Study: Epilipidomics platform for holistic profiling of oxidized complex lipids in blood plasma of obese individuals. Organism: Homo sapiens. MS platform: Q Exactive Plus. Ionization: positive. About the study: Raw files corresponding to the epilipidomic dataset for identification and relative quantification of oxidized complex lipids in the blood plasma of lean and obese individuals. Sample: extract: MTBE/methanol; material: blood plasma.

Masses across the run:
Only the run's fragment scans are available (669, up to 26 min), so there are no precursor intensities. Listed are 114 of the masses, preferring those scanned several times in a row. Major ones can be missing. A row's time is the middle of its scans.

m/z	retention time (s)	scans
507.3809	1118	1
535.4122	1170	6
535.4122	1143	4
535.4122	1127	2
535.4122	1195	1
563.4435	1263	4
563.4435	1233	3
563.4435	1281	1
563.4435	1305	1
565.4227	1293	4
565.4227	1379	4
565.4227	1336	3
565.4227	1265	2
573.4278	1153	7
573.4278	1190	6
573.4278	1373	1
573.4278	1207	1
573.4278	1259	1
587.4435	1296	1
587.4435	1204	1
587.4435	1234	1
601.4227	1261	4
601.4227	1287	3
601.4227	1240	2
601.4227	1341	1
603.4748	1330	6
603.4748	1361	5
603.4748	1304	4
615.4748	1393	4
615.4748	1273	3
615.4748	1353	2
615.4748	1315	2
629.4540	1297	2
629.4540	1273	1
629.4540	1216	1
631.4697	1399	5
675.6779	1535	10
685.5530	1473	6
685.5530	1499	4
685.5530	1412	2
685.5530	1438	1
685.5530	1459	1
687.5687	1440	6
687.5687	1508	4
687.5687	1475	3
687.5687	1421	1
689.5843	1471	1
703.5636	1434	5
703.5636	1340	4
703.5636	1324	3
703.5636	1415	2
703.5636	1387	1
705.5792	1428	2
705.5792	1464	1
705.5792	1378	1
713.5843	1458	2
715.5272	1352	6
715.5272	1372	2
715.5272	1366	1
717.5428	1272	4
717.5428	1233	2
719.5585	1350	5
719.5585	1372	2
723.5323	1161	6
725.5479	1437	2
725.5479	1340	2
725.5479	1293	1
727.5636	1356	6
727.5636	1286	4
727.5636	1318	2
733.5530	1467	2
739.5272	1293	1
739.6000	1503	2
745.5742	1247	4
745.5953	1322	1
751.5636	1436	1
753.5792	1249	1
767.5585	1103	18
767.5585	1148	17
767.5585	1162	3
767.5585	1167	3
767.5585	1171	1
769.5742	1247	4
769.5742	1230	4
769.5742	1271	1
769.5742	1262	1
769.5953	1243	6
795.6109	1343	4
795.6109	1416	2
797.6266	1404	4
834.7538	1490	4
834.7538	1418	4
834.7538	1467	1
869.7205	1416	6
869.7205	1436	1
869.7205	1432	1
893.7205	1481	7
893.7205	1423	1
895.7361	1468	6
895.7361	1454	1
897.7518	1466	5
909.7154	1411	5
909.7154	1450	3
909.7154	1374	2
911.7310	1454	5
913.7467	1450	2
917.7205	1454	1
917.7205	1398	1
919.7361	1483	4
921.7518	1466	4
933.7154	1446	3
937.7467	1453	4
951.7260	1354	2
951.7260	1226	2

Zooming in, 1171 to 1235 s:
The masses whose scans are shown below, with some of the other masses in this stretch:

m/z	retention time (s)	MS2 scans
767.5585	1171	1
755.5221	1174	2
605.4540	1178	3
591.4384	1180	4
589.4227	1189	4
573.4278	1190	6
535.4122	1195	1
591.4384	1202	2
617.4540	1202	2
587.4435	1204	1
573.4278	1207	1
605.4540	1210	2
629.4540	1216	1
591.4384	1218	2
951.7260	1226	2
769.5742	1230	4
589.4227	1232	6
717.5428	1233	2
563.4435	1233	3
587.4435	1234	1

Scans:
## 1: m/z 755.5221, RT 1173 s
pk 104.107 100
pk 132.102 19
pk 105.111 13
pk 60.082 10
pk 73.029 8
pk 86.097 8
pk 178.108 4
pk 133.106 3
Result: Fragments with one fitting formula: 132.102 C6H14NO2+, 104.107 C5H14NO+, 86.097 C5H12N+, 73.029 C3H5O2+. Often a marker: 104.107 (choline); isomers are possible.

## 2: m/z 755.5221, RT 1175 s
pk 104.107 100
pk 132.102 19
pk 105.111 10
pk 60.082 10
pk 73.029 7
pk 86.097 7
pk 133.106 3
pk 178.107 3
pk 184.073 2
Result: Fragments with one fitting formula: 104.107 C5H14NO+, 86.097 C5H12N+, 73.029 C3H5O2+. Often a marker: 104.107 (choline); isomers are possible.

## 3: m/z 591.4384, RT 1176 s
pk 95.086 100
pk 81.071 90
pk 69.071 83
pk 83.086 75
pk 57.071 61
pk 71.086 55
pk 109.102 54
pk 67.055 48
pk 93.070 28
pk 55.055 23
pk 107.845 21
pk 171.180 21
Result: Fragments with one fitting formula: 109.102 C8H13+, 95.086 C7H11+, 83.086 C6H11+, 81.071 C6H9+, 71.086 C5H11+.

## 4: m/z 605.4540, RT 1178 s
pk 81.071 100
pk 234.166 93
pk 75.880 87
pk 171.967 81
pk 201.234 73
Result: Tentative composition C33H66O7P+. A better scan would help confirm this. Much of the strong signal is not assigned to this ion.

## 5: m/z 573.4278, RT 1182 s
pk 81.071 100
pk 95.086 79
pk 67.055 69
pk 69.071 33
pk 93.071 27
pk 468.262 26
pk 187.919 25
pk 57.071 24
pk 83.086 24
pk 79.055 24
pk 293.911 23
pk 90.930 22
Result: Fragments with one fitting formula: 95.086 C7H11+, 93.071 C7H9+, 81.071 C6H9+, 79.055 C6H7+, 67.055 C5H7+. Tentative formulas, best first: C32H62O6P+, score 0.44.

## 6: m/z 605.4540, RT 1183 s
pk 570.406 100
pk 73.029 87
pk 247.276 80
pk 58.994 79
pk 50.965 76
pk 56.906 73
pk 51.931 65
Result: Tentative composition C33H66O7P+. A better scan would help confirm this. Much of the strong signal is not assigned to this ion.

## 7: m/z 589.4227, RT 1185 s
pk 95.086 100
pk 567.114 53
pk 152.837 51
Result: Tentative composition C32H62O7P+. A better scan would help confirm this.

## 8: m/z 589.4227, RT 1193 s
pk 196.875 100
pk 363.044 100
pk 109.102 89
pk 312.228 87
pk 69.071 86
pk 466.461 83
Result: Assigned ions: 109.102 C8H13+, 69.071 C5H9+. Tentative composition C32H62O7P+.

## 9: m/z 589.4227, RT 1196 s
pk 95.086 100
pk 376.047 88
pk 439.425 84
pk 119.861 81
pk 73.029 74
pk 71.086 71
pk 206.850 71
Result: Tentative composition C32H62O7P+. A better scan would help confirm this.

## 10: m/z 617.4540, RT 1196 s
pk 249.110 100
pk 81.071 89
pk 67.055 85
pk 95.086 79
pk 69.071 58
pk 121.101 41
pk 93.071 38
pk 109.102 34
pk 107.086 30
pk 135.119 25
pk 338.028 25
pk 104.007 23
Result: Fragments with one fitting formula: 109.102 C8H13+, 95.086 C7H11+, 93.071 C7H9+, 81.071 C6H9+, 69.071 C5H9+.

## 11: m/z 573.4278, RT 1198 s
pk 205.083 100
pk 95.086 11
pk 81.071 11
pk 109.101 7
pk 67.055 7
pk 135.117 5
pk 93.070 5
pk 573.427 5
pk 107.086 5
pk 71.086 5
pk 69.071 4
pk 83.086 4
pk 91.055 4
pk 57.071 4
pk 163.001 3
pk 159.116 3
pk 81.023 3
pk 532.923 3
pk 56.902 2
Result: Tentative composition C37H58NaO3+. Confidence 0.67. Class: Steroids and steroid derivatives.

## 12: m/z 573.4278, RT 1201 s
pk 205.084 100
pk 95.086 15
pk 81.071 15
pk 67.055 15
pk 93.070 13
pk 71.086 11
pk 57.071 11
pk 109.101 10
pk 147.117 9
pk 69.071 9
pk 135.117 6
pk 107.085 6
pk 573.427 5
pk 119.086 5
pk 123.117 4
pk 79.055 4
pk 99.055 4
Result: Fragment formulas: 205.084 C10H14NaO3+, 95.086 C7H11+, 81.071 C6H9+, 67.055 C5H7+. Tentative composition C37H58NaO3+. Confidence 0.67. Class: Steroids and steroid derivatives.

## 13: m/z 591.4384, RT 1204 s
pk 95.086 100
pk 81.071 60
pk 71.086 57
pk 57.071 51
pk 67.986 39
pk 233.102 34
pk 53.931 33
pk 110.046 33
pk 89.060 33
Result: Tentative composition C37H60NaO4+. Another ion of the same compound would help confirm this. Confidence 0.52.

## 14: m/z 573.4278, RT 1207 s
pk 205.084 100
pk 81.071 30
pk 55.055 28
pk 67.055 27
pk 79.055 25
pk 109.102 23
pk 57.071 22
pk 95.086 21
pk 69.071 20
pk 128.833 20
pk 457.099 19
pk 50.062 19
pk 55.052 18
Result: C37H58NaO3+; most likely C37H58O3 as [M+Na]+. No structure assigned. A better scan would help confirm this. Confidence 0.80.

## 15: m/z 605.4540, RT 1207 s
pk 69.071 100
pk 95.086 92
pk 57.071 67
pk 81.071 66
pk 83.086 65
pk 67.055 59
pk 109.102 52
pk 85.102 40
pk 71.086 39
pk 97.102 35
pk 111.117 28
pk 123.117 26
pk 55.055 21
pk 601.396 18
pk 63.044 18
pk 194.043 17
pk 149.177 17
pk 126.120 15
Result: Fragments with one fitting formula: 109.102 C8H13+, 95.086 C7H11+, 85.102 C6H13+, 83.086 C6H11+, 81.071 C6H9+.

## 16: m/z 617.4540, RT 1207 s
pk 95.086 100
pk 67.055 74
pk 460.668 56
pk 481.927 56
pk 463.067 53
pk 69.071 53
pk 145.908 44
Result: Tentatively the lipid PA 31:0 (C34H67O8P, [M+H-H2O]+). A better scan would help confirm this. Confidence 0.69.

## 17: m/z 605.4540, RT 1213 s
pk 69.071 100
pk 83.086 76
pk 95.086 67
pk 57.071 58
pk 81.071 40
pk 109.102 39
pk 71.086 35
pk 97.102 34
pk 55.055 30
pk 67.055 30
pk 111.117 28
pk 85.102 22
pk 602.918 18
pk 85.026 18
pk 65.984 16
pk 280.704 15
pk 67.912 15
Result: Fragments with one fitting formula: 109.102 C8H13+, 97.102 C7H13+, 95.086 C7H11+, 83.086 C6H11+, 81.071 C6H9+.

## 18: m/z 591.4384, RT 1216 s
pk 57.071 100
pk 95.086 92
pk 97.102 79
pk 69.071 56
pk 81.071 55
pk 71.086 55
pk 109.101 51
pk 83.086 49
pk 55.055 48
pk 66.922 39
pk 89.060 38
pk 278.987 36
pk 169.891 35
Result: Tentative composition C37H60NaO4+. Another ion of the same compound would help confirm this. Confidence 0.60.

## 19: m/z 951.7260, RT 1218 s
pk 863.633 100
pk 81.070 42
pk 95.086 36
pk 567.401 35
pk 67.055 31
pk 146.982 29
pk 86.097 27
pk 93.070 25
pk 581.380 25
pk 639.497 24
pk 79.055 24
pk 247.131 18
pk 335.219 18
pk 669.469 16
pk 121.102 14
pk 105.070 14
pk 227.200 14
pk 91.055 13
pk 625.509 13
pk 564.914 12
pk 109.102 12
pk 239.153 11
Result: Fragments with one fitting formula: 95.086 C7H11+, 93.070 C7H9+, 86.097 C5H12N+, 81.070 C6H9+, 79.055 C6H7+. Often a marker: 86.097 (leucine or isoleucine immonium); isomers are possible.

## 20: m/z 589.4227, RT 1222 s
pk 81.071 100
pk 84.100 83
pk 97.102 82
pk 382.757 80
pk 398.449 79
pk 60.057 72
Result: Tentatively the lipid PA 29:0 (C32H63O8P, [M+H-H2O]+). A better scan would help confirm this. Confidence 0.66.

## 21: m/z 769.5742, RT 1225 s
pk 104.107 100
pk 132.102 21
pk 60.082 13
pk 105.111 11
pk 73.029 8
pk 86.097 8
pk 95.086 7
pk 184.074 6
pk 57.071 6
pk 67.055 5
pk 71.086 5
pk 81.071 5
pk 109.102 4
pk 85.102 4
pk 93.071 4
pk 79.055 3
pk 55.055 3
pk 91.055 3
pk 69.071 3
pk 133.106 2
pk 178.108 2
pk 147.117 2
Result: Fragments with one fitting formula: 132.102 C6H14NO2+, 104.107 C5H14NO+, 95.086 C7H11+, 86.097 C5H12N+, 73.029 C3H5O2+. Often a marker: 104.107 (choline); isomers are possible.

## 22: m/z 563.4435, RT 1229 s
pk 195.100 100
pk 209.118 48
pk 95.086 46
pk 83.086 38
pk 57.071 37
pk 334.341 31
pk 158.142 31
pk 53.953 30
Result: C36H60NaO3+; most likely C36H60O3 as [M+Na]+. No structure assigned. Confidence 0.74. Class: Steroids and steroid derivatives. A better scan would help confirm this.
Chance of each structure for C36H60O3 [M+Na]+: CC(=O)CCCCCCC(=O)OC1CCC2(C)C(=CCC3C2CCC2(C)C(C(C)CCCC(C)C)CCC32)C1 0.12; CC(C)CCCC(C)C1CCC2C3CC=C4CC(OC(=O)CCCCCCCC=O)CCC4(C)C3CCC12C 0.11; something else 0.77

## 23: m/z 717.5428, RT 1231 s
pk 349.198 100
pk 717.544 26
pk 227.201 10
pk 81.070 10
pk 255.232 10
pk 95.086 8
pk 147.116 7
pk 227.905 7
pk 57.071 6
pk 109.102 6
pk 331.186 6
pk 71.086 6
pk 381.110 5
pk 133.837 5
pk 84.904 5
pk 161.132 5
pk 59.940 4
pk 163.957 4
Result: Assigned product ions: 255.232 C16H31O2+, 227.201 C14H27O2+, 109.102 C8H13+, 95.086 C7H11+, 81.070 C6H9+, 57.071 C4H9+. Tentative composition C45H74NaO5+.

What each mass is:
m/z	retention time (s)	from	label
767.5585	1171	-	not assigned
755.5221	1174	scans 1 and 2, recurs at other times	not assigned (perhaps background, or a peak's tail)
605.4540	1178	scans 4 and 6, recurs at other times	tentatively C33H66O7P+ (the spectrum may be mixed) (perhaps background, or a peak's tail)
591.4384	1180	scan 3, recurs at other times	not assigned (perhaps background, or a peak's tail)
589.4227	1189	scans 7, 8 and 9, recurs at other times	tentatively C32H62O7P+ (perhaps background, or a peak's tail)
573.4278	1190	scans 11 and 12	tentatively C37H58NaO3+
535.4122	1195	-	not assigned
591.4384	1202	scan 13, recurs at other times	tentatively C37H60NaO4+ (perhaps background, or a peak's tail)
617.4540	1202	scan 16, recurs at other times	tentatively PA 31:0, C34H67O8P [M+H-H2O]+ (perhaps background, or a peak's tail)
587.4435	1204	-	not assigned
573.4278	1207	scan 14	probably C37H58O3 [M+Na]+
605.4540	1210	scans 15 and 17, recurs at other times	not assigned (perhaps background, or a peak's tail)
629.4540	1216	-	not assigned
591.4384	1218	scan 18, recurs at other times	tentatively C37H60NaO4+ (perhaps background, or a peak's tail)
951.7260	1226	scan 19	not assigned
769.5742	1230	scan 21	not assigned
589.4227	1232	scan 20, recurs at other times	tentatively PA 29:0, C32H63O8P [M+H-H2O]+ (perhaps background, or a peak's tail)
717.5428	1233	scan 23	tentatively C45H74NaO5+
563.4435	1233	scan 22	probably C36H60O3 [M+Na]+
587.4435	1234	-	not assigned